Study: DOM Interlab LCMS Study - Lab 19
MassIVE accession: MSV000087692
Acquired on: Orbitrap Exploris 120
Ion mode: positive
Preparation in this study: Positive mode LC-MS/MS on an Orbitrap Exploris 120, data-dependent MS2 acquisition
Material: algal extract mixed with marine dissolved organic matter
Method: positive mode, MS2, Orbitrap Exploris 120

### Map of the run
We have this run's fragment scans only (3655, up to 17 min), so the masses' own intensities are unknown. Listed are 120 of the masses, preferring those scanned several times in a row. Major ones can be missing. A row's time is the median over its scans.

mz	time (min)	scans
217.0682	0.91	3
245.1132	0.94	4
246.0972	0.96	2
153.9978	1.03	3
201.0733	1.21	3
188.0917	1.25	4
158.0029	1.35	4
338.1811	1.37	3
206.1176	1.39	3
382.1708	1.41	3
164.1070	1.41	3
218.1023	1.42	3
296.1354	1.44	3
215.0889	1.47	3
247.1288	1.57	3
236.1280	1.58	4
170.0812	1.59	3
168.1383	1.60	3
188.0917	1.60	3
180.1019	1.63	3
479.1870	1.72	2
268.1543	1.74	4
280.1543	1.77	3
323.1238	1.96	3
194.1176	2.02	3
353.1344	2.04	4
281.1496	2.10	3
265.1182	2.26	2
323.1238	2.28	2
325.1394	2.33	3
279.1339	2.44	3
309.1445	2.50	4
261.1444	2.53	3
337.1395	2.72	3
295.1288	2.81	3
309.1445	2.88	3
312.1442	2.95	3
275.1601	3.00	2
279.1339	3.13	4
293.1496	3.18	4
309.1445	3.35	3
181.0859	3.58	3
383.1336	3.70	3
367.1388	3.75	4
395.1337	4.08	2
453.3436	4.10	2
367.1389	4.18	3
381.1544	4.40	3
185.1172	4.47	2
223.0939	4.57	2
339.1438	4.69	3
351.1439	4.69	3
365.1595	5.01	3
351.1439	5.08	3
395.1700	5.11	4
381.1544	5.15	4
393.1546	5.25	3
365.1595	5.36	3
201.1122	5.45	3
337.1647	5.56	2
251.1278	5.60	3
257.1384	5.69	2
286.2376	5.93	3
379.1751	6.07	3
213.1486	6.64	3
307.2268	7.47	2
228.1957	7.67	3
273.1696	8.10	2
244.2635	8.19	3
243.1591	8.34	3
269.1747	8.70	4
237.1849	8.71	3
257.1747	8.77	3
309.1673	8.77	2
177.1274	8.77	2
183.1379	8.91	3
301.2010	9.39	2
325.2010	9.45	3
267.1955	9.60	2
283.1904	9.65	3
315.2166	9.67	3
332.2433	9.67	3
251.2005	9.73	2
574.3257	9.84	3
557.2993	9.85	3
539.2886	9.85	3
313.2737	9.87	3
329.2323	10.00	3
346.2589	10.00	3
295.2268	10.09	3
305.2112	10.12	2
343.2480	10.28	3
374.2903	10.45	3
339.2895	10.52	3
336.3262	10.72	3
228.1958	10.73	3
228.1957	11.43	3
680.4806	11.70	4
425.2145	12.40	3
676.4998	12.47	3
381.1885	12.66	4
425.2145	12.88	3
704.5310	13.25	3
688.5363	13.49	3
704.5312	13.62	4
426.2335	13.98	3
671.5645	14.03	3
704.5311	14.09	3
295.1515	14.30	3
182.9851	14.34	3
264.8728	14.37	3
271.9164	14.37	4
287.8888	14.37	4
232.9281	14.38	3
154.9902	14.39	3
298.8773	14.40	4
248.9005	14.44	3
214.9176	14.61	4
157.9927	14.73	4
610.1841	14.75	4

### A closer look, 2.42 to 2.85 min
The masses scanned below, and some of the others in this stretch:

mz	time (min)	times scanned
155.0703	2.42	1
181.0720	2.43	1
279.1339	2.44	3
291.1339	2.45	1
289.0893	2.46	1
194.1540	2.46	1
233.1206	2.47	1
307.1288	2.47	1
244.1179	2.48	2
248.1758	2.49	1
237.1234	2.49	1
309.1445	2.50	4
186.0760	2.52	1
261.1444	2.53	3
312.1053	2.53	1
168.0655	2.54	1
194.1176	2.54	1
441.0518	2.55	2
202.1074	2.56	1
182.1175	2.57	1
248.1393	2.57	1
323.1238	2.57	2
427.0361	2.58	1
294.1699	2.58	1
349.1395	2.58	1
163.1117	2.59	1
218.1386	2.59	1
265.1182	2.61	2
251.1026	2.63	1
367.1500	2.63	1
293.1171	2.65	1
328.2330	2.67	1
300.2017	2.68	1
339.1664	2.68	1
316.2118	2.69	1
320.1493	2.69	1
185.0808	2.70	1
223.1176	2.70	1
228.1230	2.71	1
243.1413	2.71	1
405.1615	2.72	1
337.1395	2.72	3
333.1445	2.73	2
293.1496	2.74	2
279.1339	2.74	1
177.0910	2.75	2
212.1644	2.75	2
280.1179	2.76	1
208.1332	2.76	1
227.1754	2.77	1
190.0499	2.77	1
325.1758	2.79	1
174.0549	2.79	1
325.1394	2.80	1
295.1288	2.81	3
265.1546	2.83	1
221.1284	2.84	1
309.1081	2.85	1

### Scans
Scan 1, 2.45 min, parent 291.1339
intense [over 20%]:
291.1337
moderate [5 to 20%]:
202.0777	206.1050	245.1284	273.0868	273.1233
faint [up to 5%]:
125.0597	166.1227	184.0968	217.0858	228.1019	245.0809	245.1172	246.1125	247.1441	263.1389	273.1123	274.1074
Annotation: Likely formula C15H18N2O4 ([M+H]+, ion C15H19N2O4+). Estimated probability 0.72.
Annotated peaks:
  291.1337: C15H19N2O4+ precursor
  274.1074: C15H16NO4+ loss of NH3
  273.1233: C15H17N2O3+ loss of H2O
  263.1389: C14H19N2O3+ loss of CO
  247.1441: C14H19N2O2+ loss of CO2
  246.1125: C14H16NO3+ loss of CH3NO
  245.1284: C14H17N2O2+ loss of CH2O2
  245.0809: C14H13O4+ loss of CH6N2
  228.1019: C14H14NO2+ loss of CH5NO2
  217.0858: C13H13O3+ loss of C2H6N2O
  206.1050: C11H14N2O2+•
  184.0968: C9H14NO3+ loss of C6H5NO
  166.1227: C10H16NO+ loss of C5H3NO3
  125.0597: C7H9O2+ loss of C8H10N2O2

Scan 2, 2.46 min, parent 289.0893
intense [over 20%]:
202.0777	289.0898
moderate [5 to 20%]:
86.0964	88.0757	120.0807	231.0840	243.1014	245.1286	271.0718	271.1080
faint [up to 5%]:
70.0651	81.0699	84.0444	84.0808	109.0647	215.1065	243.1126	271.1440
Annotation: By mass alone: 109.0647 C7H9O+, 88.0757 C4H10NO+, 86.0964 C5H12N+, 84.0808 C5H10N+, 84.0444 C4H6NO+, 81.0699 C6H9+, 70.0651 C4H8N+.

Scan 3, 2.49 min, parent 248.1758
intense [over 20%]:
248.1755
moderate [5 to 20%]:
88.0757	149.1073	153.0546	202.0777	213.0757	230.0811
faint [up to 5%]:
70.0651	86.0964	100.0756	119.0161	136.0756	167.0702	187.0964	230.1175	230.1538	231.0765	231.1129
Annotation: By mass alone: 149.1073 C9H13N2+, 136.0756 C8H10NO+, 100.0756 C5H10NO+, 88.0757 C4H10NO+, 86.0964 C5H12N+, 70.0651 C4H8N+.

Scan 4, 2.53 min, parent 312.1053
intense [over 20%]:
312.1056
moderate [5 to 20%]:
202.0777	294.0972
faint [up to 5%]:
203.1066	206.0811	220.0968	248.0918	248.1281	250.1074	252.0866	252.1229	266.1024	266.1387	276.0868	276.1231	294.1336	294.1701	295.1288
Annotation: Composition C12H19NNaO7+; not identified further. This ion alone may not settle the call.

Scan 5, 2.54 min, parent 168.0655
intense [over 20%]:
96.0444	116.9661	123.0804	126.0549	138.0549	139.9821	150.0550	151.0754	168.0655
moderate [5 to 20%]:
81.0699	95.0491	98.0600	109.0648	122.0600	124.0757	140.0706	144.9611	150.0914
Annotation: Composition C8H10NO3+; not identified further. Estimated probability 0.99.
Annotated peaks:
  168.0655: C8H10NO3+ precursor
  150.0550: C8H8NO2+ loss of H2O
  140.0706: C7H10NO2+ loss of CO
  138.0549: C7H8NO2+ loss of CH2O
  126.0549: C6H8NO2+ loss of C2H2O
  124.0757: C7H10NO+ loss of CO2
  122.0600: C7H8NO+ loss of CH2O2
  109.0648: C7H9O+ loss of CHNO2
  98.0600: C5H8NO+ loss of C3H2O2
  96.0444: C5H6NO+ loss of C3H4O2
  95.0491: C6H7O+ loss of C2H3NO2
  81.0699: C6H9+ loss of C2HNO3

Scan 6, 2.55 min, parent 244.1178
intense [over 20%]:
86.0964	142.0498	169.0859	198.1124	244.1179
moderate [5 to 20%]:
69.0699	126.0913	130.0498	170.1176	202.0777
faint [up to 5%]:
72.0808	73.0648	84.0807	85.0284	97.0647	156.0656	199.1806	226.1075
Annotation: Composition C11H18NO5+; not identified further. Estimated probability 1.00.
Annotated peaks:
  244.1179: C11H18NO5+ precursor
  226.1075: C11H16NO4+ loss of H2O
  198.1124: C10H16NO3+ loss of CH2O2
  170.1176: C9H16NO2+ loss of C2H2O3
  169.0859: C9H13O3+ loss of C2H5NO2
  142.0498: C6H8NO3+ loss of C5H10O2
  130.0498: C5H8NO3+ loss of C6H10O2
  126.0913: C7H12NO+ loss of C4H6O4
  97.0647: C6H9O+ loss of C5H9NO4
  86.0964: C5H12N+ loss of C6H6O5
  85.0284: C4H5O2+ loss of C7H13NO3
  84.0807: C5H10N+ loss of C6H8O5
  73.0648: C4H9O+ loss of C7H9NO4
  69.0699: C5H9+ loss of C6H9NO5

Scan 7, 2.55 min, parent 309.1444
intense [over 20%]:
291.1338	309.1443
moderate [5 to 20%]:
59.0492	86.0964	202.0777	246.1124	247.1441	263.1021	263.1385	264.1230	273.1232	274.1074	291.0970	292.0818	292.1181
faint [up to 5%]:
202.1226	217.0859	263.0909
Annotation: Composition C15H21N2O5+; not identified further. Estimated probability 0.99.
Annotated peaks:
  309.1443: C15H21N2O5+ precursor
  292.1181: C15H18NO5+ loss of NH3
  291.1338: C15H19N2O4+ loss of H2O
  274.1074: C15H16NO4+ loss of H2O + NH3
  273.1232: C15H17N2O3+ loss of 2 H2O
  264.1230: C14H18NO4+ loss of CH3NO
  263.1385: C14H19N2O3+ loss of CH2O2
  263.1021: C13H15N2O4+ loss of C2H6O
  263.0909: C14H15O5+ loss of CH6N2
  247.1441: C14H19N2O2+ loss of CH2O3
  246.1124: C14H16NO3+ loss of CH5NO2
  217.0859: C13H13O3+ loss of C2H8N2O2
  202.1226: C13H16NO+ loss of C2H5NO4
  86.0964: C5H12N+
  59.0492: C3H7O+

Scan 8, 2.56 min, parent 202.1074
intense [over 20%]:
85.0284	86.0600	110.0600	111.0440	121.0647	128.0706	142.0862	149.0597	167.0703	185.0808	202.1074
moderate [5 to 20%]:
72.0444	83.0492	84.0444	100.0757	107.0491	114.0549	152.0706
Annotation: Composition C9H16NO4+; not identified further. Estimated probability 0.97.
Annotated peaks:
  202.1074: C9H16NO4+ precursor
  185.0808: C9H13O4+ loss of NH3
  167.0703: C9H11O3+ loss of H2O + NH3
  152.0706: C8H10NO2+
  149.0597: C9H9O2+ loss of 2 H2O + NH3
  142.0862: C7H12NO2+ loss of C2H4O2
  128.0706: C6H10NO2+ loss of C3H6O2
  121.0647: C8H9O+
  114.0549: C5H8NO2+ loss of C4H8O2
  111.0440: C6H7O2+ loss of C3H9NO2
  110.0600: C6H8NO+ loss of C3H8O3
  107.0491: C7H7O+
  100.0757: C5H10NO+ loss of C4H6O3
  86.0600: C4H8NO+ loss of C5H8O3
  85.0284: C4H5O2+ loss of C5H11NO2
  84.0444: C4H6NO+ loss of C5H10O3
  83.0492: C5H7O+ loss of C4H9NO3
  72.0444: C3H6NO+ loss of C6H10O3

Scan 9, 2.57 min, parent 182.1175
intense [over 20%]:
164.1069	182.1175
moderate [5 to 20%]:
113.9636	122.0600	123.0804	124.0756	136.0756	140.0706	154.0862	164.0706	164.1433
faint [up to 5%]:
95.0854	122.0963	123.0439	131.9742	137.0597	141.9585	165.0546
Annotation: Likely formula C10H15NO2 ([M+H]+, ion C10H16NO2+). Estimated probability 0.83.
Annotated peaks:
  182.1175: C10H16NO2+ precursor
  164.1069: C10H14NO+ loss of H2O
  154.0862: C8H12NO2+ loss of C2H4
  140.0706: C7H10NO2+ loss of C3H6
  137.0597: C8H9O2+ loss of C2H7N
  136.0756: C8H10NO+ loss of C2H6O
  124.0756: C7H10NO+ loss of C3H6O
  123.0439: C7H7O2+ loss of C3H9N
  122.0963: C8H12N+ loss of C2H4O2
  122.0600: C7H8NO+ loss of C3H8O
  95.0854: C7H11+ loss of C3H5NO2

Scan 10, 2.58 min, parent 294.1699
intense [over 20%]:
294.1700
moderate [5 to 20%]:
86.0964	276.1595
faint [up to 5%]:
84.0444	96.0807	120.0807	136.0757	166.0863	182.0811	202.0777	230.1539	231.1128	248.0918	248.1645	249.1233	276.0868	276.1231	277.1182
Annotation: Composition C16H24NO4+; not identified further. Estimated probability 0.97.
Annotated peaks:
  294.1700: C16H24NO4+ precursor
  276.1595: C16H22NO3+ loss of H2O
  248.1645: C15H22NO2+ loss of CH2O2
  230.1539: C15H20NO+ loss of CH2O2 + H2O
  182.0811: C9H12NO3+ loss of C7H12O
  166.0863: C9H12NO2+ loss of C7H12O2
  136.0757: C8H10NO+ loss of C8H14O3
  120.0807: C8H10N+ loss of C8H14O4
  96.0807: C6H10N+ loss of C10H14O4
  86.0964: C5H12N+
  84.0444: C4H6NO+

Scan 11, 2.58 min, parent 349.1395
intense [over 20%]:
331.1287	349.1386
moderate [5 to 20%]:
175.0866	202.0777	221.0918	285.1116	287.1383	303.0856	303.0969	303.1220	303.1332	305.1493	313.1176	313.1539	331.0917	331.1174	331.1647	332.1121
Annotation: Composition C17H21N2O6+; not identified further. Estimated probability 0.95.
Annotated peaks:
  349.1386: C17H21N2O6+ precursor
  332.1121: C17H18NO6+ loss of NH3
  331.1287: C17H19N2O5+ loss of H2O
  313.1176: C17H17N2O4+ loss of 2 H2O
  305.1493: C16H21N2O4+ loss of CO2
  303.1332: C16H19N2O4+ loss of CH2O2
  303.0969: C15H15N2O5+ loss of C2H6O
  303.0856: C16H15O6+ loss of CH6N2
  287.1383: C16H19N2O3+ loss of CH2O3
  221.0918: C11H13N2O3+ loss of C6H8O3
  175.0866: C10H11N2O+ loss of C7H10O5

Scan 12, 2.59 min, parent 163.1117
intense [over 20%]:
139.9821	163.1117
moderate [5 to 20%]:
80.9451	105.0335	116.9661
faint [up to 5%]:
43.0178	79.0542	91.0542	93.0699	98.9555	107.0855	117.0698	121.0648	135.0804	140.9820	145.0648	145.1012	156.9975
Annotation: Tentative composition C11H15O+.

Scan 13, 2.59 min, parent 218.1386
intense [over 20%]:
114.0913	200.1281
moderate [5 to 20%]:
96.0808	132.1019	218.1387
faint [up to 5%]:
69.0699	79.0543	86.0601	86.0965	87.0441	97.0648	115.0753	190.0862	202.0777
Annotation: Composition C10H20NO4+; not identified further. Estimated probability 1.00.
Annotated peaks:
  218.1387: C10H20NO4+ precursor
  200.1281: C10H18NO3+ loss of H2O
  132.1019: C6H14NO2+ loss of C4H6O2
  114.0913: C6H12NO+ loss of C4H8O3
  96.0808: C6H10N+ loss of C4H10O4
  87.0441: C4H7O2+ loss of C6H13NO2

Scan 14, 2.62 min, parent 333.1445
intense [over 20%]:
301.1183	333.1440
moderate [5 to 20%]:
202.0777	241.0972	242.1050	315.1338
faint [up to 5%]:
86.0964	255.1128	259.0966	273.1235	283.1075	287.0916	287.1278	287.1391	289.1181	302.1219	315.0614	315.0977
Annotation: Likely formula C17H20N2O5 ([M+H]+, ion C17H21N2O5+). Estimated probability 0.86.
Annotated peaks:
  333.1440: C17H21N2O5+ precursor
  315.1338: C17H19N2O4+ loss of H2O
  301.1183: C16H17N2O4+ loss of CH4O
  273.1235: C15H17N2O3+ loss of C2H4O2
  241.0972: C14H13N2O2+ loss of C3H8O3

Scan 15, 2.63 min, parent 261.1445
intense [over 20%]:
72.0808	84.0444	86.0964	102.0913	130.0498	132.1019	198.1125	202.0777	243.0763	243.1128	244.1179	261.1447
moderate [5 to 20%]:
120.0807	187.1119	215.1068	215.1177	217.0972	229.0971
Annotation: Likely formula C11H20N2O5 ([M+H]+, ion C11H21N2O5+). Estimated probability 0.88.
Annotated peaks:
  261.1447: C11H21N2O5+ precursor
  198.1125: C10H16NO3+ loss of CH5NO2
  132.1019: C6H14NO2+ loss of C5H7NO3
  130.0498: C5H8NO3+ loss of C6H13NO2
  120.0807: C8H10N+
  102.0913: C5H12NO+ loss of C6H9NO4
  86.0964: C5H12N+ loss of C6H9NO5
  84.0444: C4H6NO+ loss of C7H15NO4
  72.0808: C4H10N+ loss of C7H11NO5

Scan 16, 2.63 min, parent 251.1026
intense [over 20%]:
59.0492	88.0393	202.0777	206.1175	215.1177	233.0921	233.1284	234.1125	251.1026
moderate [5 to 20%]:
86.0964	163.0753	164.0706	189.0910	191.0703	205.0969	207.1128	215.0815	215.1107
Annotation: Composition C12H15N2O4+; not identified further.

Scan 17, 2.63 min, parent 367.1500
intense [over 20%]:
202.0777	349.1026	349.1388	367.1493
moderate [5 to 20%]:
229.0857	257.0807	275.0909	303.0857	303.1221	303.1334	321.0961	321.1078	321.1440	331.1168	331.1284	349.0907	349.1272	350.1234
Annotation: Composition C17H23N2O7+; not identified further. Estimated probability 0.90.
Annotated peaks:
  367.1493: C17H23N2O7+ precursor
  350.1234: C17H20NO7+ loss of NH3
  349.1388: C17H21N2O6+ loss of H2O
  331.1284: C17H19N2O5+ loss of 2 H2O
  321.1440: C16H21N2O5+ loss of CH2O2
  321.1078: C15H17N2O6+ loss of C2H6O
  321.0961: C16H17O7+ loss of CH6N2
  303.1334: C16H19N2O4+ loss of CH2O2 + H2O
  303.0857: C16H15O6+
  275.0909: C15H15O5+ loss of C2H8N2O2
  257.0807: C15H13O4+
  229.0857: C14H13O3+ loss of C3H10N2O4

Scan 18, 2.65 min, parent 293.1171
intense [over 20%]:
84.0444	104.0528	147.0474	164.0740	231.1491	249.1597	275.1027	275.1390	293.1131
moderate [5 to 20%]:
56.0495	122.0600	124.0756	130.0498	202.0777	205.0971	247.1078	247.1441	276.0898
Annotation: Likely formula C11H20N2O5S ([M+H]+, ion C11H21N2O5S+). Estimated probability 0.94. Class: Carboxylic acids and derivatives.
Annotated peaks:
  293.1131: C11H21N2O5S+ precursor
  276.0898: C11H18NO5S+ loss of NH3
  205.0971: C11H13N2O2+
  164.0740: C6H14NO2S+ loss of C5H7NO3
  147.0474: C6H11O2S+ loss of C5H10N2O3
  130.0498: C5H8NO3+ loss of C6H13NO2S
  124.0756: C7H10NO+ loss of C4H11NO4S
  122.0600: C7H8NO+
  104.0528: C4H10NS+ loss of C7H11NO5
  84.0444: C4H6NO+
  56.0495: C3H6N+
Ranked candidates for C11H20N2O5S [M+H]+:
  COC(=O)C(CCSC)NC(=O)CCC(N)C(=O)O (in silico) (0.16)
  none of these (0.84)

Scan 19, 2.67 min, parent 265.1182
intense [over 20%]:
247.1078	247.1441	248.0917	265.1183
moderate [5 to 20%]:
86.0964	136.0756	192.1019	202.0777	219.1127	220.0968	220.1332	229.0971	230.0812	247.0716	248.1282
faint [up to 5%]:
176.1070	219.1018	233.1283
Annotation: Tentative composition C13H17N2O4+. Estimated probability 0.88.
Annotated peaks:
  265.1183: C13H17N2O4+ precursor
  248.0917: C13H14NO4+ loss of NH3
  247.1078: C13H15N2O3+ loss of H2O
  230.0812: C13H12NO3+ loss of H2O + NH3
  229.0971: C13H13N2O2+ loss of 2 H2O
  220.0968: C12H14NO3+ loss of CH3NO
  219.1127: C12H15N2O2+ loss of CH2O2
  192.1019: C11H14NO2+ loss of C2H3NO2
  176.1070: C11H14NO+ loss of C2H3NO3
  136.0756: C8H10NO+ loss of C5H7NO3
  86.0964: C5H12N+ loss of C8H5NO4

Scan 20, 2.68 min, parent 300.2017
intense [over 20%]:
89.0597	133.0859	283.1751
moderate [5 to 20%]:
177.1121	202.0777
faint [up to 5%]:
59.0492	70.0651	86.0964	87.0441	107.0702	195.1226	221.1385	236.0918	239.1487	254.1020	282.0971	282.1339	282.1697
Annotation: C12H26O7, seen as [M+NH4]+; assigned to Hexaethylene glycol, OCCOCCOCCOCCOCCOCCO. Estimated probability 0.94. Class: Organooxygen compounds.
Annotated peaks:
  283.1751: C12H27O7+ loss of NH3
  133.0859: C6H13O3+
  89.0597: C4H9O2+
Ranked candidates for C12H26O7 [M+NH4]+:
  Hexaethylene glycol, OCCOCCOCCOCCOCCOCCO (0.94)
  none of these (0.06)

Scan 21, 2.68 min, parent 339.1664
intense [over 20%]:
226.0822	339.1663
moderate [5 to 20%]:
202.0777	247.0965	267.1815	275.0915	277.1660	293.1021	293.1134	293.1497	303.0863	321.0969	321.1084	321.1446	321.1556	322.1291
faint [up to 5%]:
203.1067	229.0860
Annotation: Tentative composition C15H23N4O5+. The call may need more than this one scan. Estimated probability 0.60.
Annotated peaks:
  339.1663: C15H23N4O5+ precursor
  321.1556: C15H21N4O4+ loss of H2O
  293.1134: C14H17N2O5+ loss of CH6N2
  277.1660: C14H21N4O2+ loss of CH2O3
  267.1815: C13H23N4O2+ loss of C2O3
  226.0822: C9H12N3O4+ loss of C6H11NO
  203.1067: C13H15O2+ loss of C2H8N4O3
Ranked candidates for C15H22N4O5 [M+H]+:
  CC(C)CC(NC(=O)C1OC1C(=O)O)C(=O)NCCc1cnc[nH]1 (in silico) (0.11)
  none of these (0.89)

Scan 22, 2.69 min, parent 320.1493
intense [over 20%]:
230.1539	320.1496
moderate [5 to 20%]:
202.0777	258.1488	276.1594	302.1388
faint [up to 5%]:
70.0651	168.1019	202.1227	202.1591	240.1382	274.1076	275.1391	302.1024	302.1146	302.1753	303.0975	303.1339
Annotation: Likely formula C17H21NO5 ([M+H]+, ion C17H22NO5+). Estimated probability 0.84.
Annotated peaks:
  320.1496: C17H22NO5+ precursor
  302.1388: C17H20NO4+ loss of H2O
  276.1594: C16H22NO3+ loss of CO2
  274.1076: C15H16NO4+ loss of C2H6O
  258.1488: C16H20NO2+ loss of CH2O3
  240.1382: C16H18NO+ loss of CH4O4
  230.1539: C15H20NO+ loss of C2H2O4
  202.1591: C14H20N+ loss of C3H2O5
  202.1227: C13H16NO+ loss of C4H6O4
  168.1019: C9H14NO2+ loss of C8H8O3
  70.0651: C4H8N+

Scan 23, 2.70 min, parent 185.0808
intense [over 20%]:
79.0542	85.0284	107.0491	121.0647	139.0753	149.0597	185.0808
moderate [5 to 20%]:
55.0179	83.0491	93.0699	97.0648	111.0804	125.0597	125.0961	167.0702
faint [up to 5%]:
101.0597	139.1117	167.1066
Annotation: Composition C9H13O4+; not identified further. Estimated probability 1.00.
Annotated peaks:
  185.0808: C9H13O4+ precursor
  167.0702: C9H11O3+ loss of H2O
  149.0597: C9H9O2+ loss of 2 H2O
  139.0753: C8H11O2+ loss of CH2O2
  125.0597: C7H9O2+ loss of C2H4O2
  121.0647: C8H9O+ loss of CH2O2 + H2O
  111.0804: C7H11O+ loss of C2H2O3
  107.0491: C7H7O+ loss of C2H6O3
  101.0597: C5H9O2+ loss of C4H4O2
  97.0648: C6H9O+ loss of C3H4O3
  93.0699: C7H9+ loss of C2H4O4
  85.0284: C4H5O2+ loss of C5H8O2
  83.0491: C5H7O+ loss of C4H6O3
  79.0542: C6H7+ loss of C3H6O4
  55.0179: C3H3O+ loss of C6H10O3

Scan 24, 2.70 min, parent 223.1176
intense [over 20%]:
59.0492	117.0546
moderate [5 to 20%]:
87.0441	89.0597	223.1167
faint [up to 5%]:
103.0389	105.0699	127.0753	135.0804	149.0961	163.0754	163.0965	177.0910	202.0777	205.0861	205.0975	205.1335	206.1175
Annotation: Likely formula C9H18O6 ([M+H]+, ion C9H19O6+). Estimated probability 0.96.
Annotated peaks:
  223.1167: C9H19O6+ precursor
  163.0965: C7H15O4+ loss of C2H4O2
  117.0546: C5H9O3+ loss of C4H10O3
  89.0597: C4H9O2+ loss of C5H10O4
  87.0441: C4H7O2+ loss of C5H12O4
  59.0492: C3H7O+ loss of C6H12O5
Ranked candidates for C9H18O6 [M+H]+:
  methyl 2-[2-[2-(2-hydroxyethoxy)ethoxy]ethoxy]acetate, COC(=O)COCCOCCOCCO (0.22)
  2-[2-(2-hydroxyethoxy)ethoxy]ethyl 2-methoxyacetate, COCC(=O)OCCOCCOCCO (0.12)
  none of these (0.66)

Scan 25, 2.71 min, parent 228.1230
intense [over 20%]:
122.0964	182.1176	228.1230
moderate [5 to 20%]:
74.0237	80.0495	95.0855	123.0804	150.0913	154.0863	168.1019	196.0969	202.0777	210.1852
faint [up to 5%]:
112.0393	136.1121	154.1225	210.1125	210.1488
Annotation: Likely formula C11H17NO4 ([M+H]+, ion C11H18NO4+). Estimated probability 0.90.
Annotated peaks:
  228.1230: C11H18NO4+ precursor
  196.0969: C10H14NO3+ loss of CH4O
  182.1176: C10H16NO2+ loss of CH2O2
  168.1019: C9H14NO2+ loss of C2H4O2
  154.0863: C8H12NO2+ loss of C3H6O2
  150.0913: C9H12NO+ loss of C2H6O3
  136.1121: C9H14N+ loss of C2H4O4
  122.0964: C8H12N+ loss of C3H6O4
  95.0855: C7H11+ loss of C4H7NO4
  80.0495: C5H6N+ loss of C6H12O4
  74.0237: C2H4NO2+ loss of C9H14O2
Ranked candidates for C11H17NO4 [M+H]+:
  C=C(C)C1CNC(C(=O)O)C1CC(=O)OC (in silico) (0.15)
  none of these (0.85)

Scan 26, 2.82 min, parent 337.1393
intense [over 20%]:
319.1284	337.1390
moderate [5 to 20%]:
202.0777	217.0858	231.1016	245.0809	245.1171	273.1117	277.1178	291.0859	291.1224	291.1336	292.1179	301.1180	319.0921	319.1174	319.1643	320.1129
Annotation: Tentative composition C16H21N2O6+. Estimated probability 0.75.
Annotated peaks:
  337.1390: C16H21N2O6+ precursor
  320.1129: C16H18NO6+ loss of NH3
  319.1284: C16H19N2O5+ loss of H2O
  301.1180: C16H17N2O4+ loss of 2 H2O
  292.1179: C15H18NO5+ loss of CH3NO
  291.1336: C15H19N2O4+ loss of CH2O2
  291.0859: C15H15O6+ loss of CH6N2
  277.1178: C14H17N2O4+ loss of C2H4O2
  245.1171: C15H17O3+ loss of CH4N2O3
  245.0809: C14H13O4+ loss of C2H8N2O2
  231.1016: C14H15O3+ loss of C2H6N2O3
  217.0858: C13H13O3+ loss of C3H8N2O3

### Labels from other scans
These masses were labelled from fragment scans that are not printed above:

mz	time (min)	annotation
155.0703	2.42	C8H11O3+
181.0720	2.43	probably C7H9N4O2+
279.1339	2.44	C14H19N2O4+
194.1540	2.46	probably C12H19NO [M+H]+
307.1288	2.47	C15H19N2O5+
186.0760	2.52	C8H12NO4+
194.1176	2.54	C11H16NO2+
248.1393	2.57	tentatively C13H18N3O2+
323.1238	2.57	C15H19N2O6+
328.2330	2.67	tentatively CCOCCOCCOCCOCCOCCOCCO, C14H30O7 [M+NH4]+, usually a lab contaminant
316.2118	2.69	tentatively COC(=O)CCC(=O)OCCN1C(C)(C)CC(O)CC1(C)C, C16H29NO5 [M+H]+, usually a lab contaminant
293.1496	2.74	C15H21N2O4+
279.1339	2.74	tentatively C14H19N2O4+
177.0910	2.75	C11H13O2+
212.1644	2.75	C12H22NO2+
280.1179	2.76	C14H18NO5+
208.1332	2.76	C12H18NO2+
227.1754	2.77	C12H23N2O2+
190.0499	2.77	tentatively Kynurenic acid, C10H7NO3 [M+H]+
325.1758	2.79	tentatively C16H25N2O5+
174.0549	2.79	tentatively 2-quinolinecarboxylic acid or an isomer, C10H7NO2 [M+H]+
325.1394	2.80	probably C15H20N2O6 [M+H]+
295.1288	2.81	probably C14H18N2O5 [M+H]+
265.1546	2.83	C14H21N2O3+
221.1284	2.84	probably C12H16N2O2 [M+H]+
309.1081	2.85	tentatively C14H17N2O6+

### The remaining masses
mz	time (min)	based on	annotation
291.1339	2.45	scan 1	probably C15H18N2O4 [M+H]+
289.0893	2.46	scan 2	unassigned
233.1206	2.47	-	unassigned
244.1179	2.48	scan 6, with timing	probably [M+H-NH3]+ of the molecule that gives 261.1444 (C11H20N2O5)
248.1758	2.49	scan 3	unassigned
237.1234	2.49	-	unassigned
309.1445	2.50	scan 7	C15H21N2O5+
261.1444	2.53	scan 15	probably C11H20N2O5 [M+H]+
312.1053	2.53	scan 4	probably C12H19NNaO7+
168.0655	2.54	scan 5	C8H10NO3+
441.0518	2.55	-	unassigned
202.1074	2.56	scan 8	C9H16NO4+
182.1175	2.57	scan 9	probably C10H15NO2 [M+H]+
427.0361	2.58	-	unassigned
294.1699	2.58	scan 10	C16H24NO4+
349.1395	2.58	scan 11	C17H21N2O6+
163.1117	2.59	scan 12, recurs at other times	tentatively C11H15O+ (perhaps background, or a peak's tail)
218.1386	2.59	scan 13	C10H20NO4+
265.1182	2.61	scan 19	tentatively C13H17N2O4+
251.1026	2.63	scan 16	probably C12H15N2O4+
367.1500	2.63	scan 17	C17H23N2O7+
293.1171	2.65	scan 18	probably C11H20N2O5S [M+H]+
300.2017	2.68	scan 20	Hexaethylene glycol, C12H26O7 [M+NH4]+, usually a lab contaminant
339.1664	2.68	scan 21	tentatively C15H23N4O5+
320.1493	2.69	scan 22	probably C17H21NO5 [M+H]+
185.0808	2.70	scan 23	C9H13O4+
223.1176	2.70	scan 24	probably C9H18O6 [M+H]+
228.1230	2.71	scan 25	probably C11H17NO4 [M+H]+
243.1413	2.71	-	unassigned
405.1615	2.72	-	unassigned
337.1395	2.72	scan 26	tentatively C16H21N2O6+
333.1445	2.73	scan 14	probably C17H20N2O5 [M+H]+

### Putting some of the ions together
- At 2.53 min, 2 masses probably come from one molecule, C11H20N2O5: 261.1444 [M+H]+ and 244.1179 [M+H-NH3]+.